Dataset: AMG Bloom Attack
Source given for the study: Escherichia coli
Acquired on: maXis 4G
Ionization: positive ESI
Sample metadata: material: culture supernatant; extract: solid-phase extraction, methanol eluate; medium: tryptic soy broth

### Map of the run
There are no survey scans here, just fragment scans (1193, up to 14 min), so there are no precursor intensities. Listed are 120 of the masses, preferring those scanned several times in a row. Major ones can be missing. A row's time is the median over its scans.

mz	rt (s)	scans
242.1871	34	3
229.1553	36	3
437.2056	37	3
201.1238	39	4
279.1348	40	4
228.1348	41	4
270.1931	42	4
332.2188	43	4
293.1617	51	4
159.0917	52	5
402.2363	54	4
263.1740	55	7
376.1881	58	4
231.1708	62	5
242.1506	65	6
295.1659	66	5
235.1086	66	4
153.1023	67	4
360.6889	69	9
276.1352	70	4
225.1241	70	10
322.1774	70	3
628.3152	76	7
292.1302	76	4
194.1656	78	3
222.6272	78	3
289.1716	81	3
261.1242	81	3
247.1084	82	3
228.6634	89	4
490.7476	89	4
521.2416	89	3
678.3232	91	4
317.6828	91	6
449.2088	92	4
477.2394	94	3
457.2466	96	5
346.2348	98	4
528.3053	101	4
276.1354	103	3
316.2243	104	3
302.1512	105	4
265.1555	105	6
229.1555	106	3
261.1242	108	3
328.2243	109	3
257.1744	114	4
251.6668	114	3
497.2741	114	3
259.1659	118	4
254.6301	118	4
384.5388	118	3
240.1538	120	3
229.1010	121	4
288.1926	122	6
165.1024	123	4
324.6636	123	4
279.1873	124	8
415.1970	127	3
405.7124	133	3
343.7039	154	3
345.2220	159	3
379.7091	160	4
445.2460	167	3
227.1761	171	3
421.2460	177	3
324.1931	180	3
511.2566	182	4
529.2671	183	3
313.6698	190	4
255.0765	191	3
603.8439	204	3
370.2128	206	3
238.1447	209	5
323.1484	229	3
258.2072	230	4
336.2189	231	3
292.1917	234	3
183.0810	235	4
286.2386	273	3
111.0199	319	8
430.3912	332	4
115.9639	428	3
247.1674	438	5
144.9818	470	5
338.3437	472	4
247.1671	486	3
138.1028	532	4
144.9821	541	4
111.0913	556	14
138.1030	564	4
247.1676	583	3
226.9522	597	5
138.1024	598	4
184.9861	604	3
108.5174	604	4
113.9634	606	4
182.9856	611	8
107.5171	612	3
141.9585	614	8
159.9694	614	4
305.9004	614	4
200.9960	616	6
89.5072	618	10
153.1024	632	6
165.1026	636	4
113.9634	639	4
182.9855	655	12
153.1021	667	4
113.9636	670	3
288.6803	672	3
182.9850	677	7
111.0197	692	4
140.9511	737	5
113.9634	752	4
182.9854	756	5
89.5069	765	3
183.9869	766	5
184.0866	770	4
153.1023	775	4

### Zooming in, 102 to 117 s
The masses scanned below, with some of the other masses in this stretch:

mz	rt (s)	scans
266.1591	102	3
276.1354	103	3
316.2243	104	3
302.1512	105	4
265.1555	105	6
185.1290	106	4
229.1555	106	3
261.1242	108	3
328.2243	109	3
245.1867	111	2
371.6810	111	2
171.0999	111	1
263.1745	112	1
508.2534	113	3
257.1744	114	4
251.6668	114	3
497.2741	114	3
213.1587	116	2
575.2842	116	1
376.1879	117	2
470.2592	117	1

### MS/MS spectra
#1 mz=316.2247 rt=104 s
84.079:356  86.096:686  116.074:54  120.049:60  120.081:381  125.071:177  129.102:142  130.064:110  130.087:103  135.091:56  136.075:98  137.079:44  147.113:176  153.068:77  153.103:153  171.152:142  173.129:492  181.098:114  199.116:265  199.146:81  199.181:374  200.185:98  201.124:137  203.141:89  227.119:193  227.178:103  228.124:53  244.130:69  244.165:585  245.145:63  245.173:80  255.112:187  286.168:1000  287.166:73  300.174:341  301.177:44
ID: Ion C15H30N3O4+, likely [M+H]+ of C15H29N3O4; structure open. (p = 0.97).
Peaks:
84.079 = C5H10N+
86.096 = C5H12N+
120.081 = C8H10N+
125.071 = C6H9N2O+
129.102 = C6H13N2O+
130.064 = C9H8N+
130.087 = C6H12NO2+
135.091 = C8H11N2+
136.075 = C8H10NO+
147.113 = C6H15N2O2+
153.103 = C8H13N2O+
173.129 = C8H17N2O2+
199.181 = C11H23N2O+
201.124 = C9H17N2O3+
244.130 = C10H18N3O4+ (C5H12 lost)
244.165 = C11H22N3O3+ (C4H8O lost)
245.173 = C13H25O4+ (C2H5N3 lost)

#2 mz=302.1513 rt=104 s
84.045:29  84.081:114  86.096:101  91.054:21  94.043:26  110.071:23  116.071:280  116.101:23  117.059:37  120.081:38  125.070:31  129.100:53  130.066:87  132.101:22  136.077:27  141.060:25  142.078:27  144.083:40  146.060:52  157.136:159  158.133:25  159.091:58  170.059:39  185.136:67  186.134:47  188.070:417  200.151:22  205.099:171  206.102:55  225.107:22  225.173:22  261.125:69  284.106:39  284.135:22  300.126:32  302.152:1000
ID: Ion C16H20N3O3+, likely [M+H]+ of C16H19N3O3; structure open. (p = 0.89). Likely class: Carboxylic acids and derivatives.
Chance of each structure for C16H19N3O3 [M+H]+:
prolyltryptophan, O=C(O)C(Cc1c[nH]c2ccccc12)NC(=O)C1CCCN1 (0.39)
trp-pro, NC(Cc1c[nH]c2ccccc12)C(=O)N1CCCC1C(=O)O (0.03)
something else (0.58)
Peaks:
84.045 = C4H6NO+
84.081 = C5H10N+
86.096 = C5H12N+
91.054 = C7H7+
110.071 = C5H8N3+
116.071 = C5H10NO2+
120.081 = C8H10N+
125.070 = C6H9N2O+
130.066 = C9H8N+
132.101 = C6H14NO2+
146.060 = C9H8NO+
159.091 = C10H11N2+
170.059 = C11H8NO+
188.070 = C11H10NO2+
205.099 = C11H13N2O2+ (C5H7NO lost)
261.125 = C14H17N2O3+ (C2H3N lost)
302.152 = precursor

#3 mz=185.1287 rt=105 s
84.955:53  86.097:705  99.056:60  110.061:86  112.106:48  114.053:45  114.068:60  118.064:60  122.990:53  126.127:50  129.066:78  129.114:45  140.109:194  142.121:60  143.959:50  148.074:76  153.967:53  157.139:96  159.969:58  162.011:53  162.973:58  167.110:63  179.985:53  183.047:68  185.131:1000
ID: Mass differences fit C4H8 to 129.066. Low-mass fragments fit 126.127 C8H16N+, 110.061 C6H8NO+, 99.056 C4H7N2O+, 86.097 C5H12N+. Candidate ion formulas, none certain: C9H17N2O2+, score 0.19.

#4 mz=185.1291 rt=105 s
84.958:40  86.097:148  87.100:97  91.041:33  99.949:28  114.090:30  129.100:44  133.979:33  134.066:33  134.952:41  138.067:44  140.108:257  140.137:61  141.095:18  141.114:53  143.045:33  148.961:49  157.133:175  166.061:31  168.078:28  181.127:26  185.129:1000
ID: Ion C9H17N2O2+, likely [M+H]+ of C9H16N2O2; structure open. (p = 0.81).
Chance of each structure for C9H16N2O2 [M+H]+:
3-methyl-6-(2-methylpropyl)piperazine-2,5-dione, CC(C)CC1NC(=O)C(C)NC1=O (0.17)
3-[(2S)-Butan-2-yl]-6-methylpiperazine-2,5-dione, CCC(C)C1NC(=O)C(C)NC1=O (0.05)
3,3-diethyl-6-methylpiperazine-2,5-dione, CCC1(CC)NC(=O)C(C)NC1=O (0.04)
something else (0.74)
Peaks:
86.097 = C5H12N+ (C4H5NO2 lost)
114.090 = C6H12NO+ (C3H5NO lost)
140.108 = C8H14NO+ (CH3NO lost)
157.133 = C8H17N2O+ (CO lost)
185.129 = precursor

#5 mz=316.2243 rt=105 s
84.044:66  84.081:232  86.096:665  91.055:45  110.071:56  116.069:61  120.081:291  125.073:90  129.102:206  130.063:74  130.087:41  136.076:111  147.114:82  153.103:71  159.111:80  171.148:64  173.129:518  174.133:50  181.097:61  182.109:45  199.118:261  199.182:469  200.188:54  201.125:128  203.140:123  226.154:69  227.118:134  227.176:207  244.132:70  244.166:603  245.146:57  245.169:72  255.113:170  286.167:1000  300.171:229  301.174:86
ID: Ion C15H30N3O4+, likely [M+H]+ of C15H29N3O4; structure open. (p = 0.98).
Peaks:
84.044 = C4H6NO+
84.081 = C5H10N+
86.096 = C5H12N+
91.055 = C7H7+
110.071 = C5H8N3+
120.081 = C8H10N+
129.102 = C6H13N2O+
130.063 = C9H8N+
130.087 = C6H12NO2+
136.076 = C8H10NO+
147.114 = C6H15N2O2+
153.103 = C8H13N2O+
171.148 = C9H19N2O+
173.129 = C8H17N2O2+
199.182 = C11H23N2O+
201.125 = C9H17N2O3+
203.140 = C9H19N2O3+
226.154 = C11H20N3O2+ (C4H10O2 lost)
227.176 = C12H23N2O2+ (C3H7NO2 lost)
244.166 = C11H22N3O3+ (C4H8O lost)

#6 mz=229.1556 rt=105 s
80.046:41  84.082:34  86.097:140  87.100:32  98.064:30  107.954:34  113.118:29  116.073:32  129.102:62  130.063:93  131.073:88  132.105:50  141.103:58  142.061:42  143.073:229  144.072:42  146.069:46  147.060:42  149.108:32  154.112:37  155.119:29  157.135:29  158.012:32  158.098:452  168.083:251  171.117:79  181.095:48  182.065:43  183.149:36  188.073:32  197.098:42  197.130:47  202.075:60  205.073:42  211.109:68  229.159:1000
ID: Mass differences fit CH4O to 197.130. Low-mass fragments fit 157.135 C8H17N2O+, 86.097 C5H12N+, 84.082 C5H10N+.

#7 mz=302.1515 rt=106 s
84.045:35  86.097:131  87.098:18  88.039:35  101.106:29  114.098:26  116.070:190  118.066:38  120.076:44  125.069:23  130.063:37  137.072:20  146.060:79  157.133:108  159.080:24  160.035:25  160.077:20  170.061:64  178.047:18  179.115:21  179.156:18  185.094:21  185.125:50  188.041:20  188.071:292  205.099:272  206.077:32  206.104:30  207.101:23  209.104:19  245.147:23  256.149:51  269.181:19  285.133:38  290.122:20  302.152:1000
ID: Ion C16H20N3O3+, likely [M+H]+ of C16H19N3O3; structure open. (p = 0.90). Likely class: Carboxylic acids and derivatives.
Chance of each structure for C16H19N3O3 [M+H]+:
prolyltryptophan, O=C(O)C(Cc1c[nH]c2ccccc12)NC(=O)C1CCCN1 (0.41)
something else (0.59)
Peaks:
84.045 = C4H6NO+
86.097 = C5H12N+
88.039 = C3H6NO2+
101.106 = C5H13N2+
116.070 = C5H10NO2+
118.066 = C8H8N+
120.076 = C3H10N3O2+
130.063 = C9H8N+
137.072 = C7H9N2O+
146.060 = C9H8NO+
159.080 = C11H11O+
170.061 = C11H8NO+
188.071 = C11H10NO2+
205.099 = C11H13N2O2+ (C5H7NO lost)
302.152 = precursor

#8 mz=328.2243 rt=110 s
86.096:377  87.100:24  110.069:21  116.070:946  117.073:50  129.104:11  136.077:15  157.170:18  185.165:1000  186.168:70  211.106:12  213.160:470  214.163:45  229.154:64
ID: Ion C16H30N3O4+, likely [M+H]+ of C16H29N3O4; structure open. (p = 0.98). Likely class: Carboxylic acids and derivatives.
Chance of each structure for C16H29N3O4 [M+H]+:
Ile-Val-Pro, CCC(C)C(N)C(=O)NC(C(=O)N1CCCC1C(=O)O)C(C)C (0.10)
Val-Ile-Pro, CCC(C)C(NC(=O)C(N)C(C)C)C(=O)N1CCCC1C(=O)O (0.08)
Leu-Val-Pro, CC(C)CC(N)C(=O)NC(C(=O)N1CCCC1C(=O)O)C(C)C (0.06)
Val-Leu-Pro, CC(C)CC(NC(=O)C(N)C(C)C)C(=O)N1CCCC1C(=O)O (0.04)
something else (0.72)
Peaks:
86.096 = C5H12N+
116.070 = C5H10NO2+
185.165 = C10H21N2O+
213.160 = C11H21N2O2+
229.154 = C11H21N2O3+ (C5H9NO lost)

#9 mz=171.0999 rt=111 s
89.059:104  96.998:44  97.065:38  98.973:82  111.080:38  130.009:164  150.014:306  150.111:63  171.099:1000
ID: Low-mass fragments fit 89.059 C4H9O2+.

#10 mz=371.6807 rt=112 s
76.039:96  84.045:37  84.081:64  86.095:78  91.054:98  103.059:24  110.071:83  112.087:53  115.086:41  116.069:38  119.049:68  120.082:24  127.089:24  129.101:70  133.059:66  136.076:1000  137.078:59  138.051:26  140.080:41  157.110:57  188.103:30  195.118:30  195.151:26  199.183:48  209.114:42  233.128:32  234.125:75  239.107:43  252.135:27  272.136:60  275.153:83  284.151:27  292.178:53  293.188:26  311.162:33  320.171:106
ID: Low-mass fragments fit 91.054 C7H7+, 86.095 C5H12N+, 84.081 C5H10N+, 76.039 C2H6NO2+.

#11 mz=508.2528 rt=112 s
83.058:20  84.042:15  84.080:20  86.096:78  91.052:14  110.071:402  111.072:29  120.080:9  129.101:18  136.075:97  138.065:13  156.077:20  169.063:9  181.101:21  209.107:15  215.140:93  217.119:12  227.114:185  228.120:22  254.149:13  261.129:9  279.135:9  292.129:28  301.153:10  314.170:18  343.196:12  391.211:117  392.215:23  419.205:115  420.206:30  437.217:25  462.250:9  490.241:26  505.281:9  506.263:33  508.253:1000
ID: Ion C22H34N7O7+, likely [M+H]+ of C22H33N7O7; structure open. (p = 0.87).
Chance of each structure for C22H33N7O7 [M+H]+:
CCC(C)C(NC(=O)CNC(=O)C1CCC(=O)N1)C(=O)NC(Cc1cnc[nH]1)C(=O)NC(C)C(=O)O (in silico) (0.21)
something else (0.79)
Peaks:
84.080 = C5H10N+
86.096 = C5H12N+
110.071 = C5H8N3+
136.075 = C8H10NO+
156.077 = C6H10N3O2+
181.101 = C14H13+
215.140 = C10H19N2O3+
292.129 = C14H18N3O4+
391.211 = C18H27N6O4+
419.205 = C19H27N6O5+ (C3H7NO2 lost)
490.241 = C22H32N7O6+ (H2O lost)
508.253 = precursor

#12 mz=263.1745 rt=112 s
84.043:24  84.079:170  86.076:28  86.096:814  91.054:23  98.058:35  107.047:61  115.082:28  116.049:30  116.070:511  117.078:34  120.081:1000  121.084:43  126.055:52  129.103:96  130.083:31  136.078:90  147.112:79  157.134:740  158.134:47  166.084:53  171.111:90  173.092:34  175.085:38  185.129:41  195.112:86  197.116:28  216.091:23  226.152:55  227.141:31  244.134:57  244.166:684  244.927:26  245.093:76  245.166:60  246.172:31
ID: Ion C15H23N2O2+, likely [M+H]+ of C15H22N2O2; structure open. This scan alone may not settle the call. (p = 0.71).
Chance of each structure for C15H22N2O2 [M+H]+:
2-amino-4-methyl-N-(1-oxo-3-phenylpropan-2-yl)pentanamide, CC(C)CC(N)C(=O)NC(C=O)Cc1ccccc1 (0.10)
something else (0.90)
Peaks:
86.096 = C5H12N+
107.047 = C7H7O+
116.070 = C5H10NO2+
120.081 = C8H10N+
126.055 = C6H8NO2+
129.103 = C6H13N2O+
147.112 = C6H15N2O2+
157.134 = C8H17N2O+
166.084 = C9H12NO2+ (C6H11N lost)
185.129 = C9H17N2O2+ (C6H6 lost)
195.112 = C10H15N2O2+ (C5H8 lost)
245.166 = C15H21N2O+ (H2O lost)

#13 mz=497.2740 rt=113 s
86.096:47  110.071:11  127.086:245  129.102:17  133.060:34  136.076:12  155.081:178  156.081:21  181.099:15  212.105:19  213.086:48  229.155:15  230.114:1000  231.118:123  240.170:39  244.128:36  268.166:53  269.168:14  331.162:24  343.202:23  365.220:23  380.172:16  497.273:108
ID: Tentatively CCC(C)C(NC(=O)C1CCCN1C(=O)CN)C(=O)N1CCCC1C(=O)NC(CC(N)=O)C(=O)O or a related isomer (C22H36N6O7, [M+H]+). (p = 0.52). Likely class: Polypeptides.
Peaks:
86.096 = C5H12N+
127.086 = C6H11N2O+
155.081 = C7H11N2O2+
230.114 = C9H16N3O4+
268.166 = C13H22N3O3+
497.273 = precursor

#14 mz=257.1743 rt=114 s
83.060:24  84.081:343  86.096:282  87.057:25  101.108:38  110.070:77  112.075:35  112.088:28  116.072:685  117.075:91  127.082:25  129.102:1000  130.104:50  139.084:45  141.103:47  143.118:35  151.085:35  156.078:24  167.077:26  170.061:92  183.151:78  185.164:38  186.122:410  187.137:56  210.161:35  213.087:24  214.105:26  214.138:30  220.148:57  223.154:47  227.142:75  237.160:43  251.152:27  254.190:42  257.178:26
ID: Low-mass fragments fit 86.096 C5H12N+, 84.081 C5H10N+.

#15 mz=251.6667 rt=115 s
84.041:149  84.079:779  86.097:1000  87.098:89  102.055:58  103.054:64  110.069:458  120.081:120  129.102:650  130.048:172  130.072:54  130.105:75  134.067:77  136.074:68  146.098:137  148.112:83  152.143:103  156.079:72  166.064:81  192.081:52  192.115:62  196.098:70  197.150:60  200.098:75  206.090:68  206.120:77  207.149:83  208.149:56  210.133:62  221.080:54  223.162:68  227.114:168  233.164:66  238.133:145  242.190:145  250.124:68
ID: Not annotated.

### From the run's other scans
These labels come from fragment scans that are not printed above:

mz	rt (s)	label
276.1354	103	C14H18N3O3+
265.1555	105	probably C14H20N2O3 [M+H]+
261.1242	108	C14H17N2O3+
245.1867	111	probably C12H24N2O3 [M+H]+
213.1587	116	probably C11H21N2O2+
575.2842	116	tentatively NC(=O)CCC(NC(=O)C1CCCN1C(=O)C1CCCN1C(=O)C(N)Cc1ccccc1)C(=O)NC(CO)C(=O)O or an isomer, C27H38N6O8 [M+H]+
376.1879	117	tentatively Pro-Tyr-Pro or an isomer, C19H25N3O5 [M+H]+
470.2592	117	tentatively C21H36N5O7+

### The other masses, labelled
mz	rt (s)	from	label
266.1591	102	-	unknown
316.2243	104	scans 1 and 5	probably C15H29N3O4 [M+H]+
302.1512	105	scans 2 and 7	probably C16H19N3O3 [M+H]+
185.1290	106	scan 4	probably C9H16N2O2 [M+H]+
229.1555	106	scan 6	unknown
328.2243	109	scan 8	probably C16H29N3O4 [M+H]+
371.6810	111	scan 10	unknown
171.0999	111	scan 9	unknown
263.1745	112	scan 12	probably C15H22N2O2 [M+H]+
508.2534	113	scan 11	probably C22H33N7O7 [M+H]+
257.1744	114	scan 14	unknown
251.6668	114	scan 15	unknown
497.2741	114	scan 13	tentatively CCC(C)C(NC(=O)C1CCCN1C(=O)CN)C(=O)N1CCCC1C(=O)NC(CC(N)=O)C(=O)O or an isomer, C22H36N6O7 [M+H]+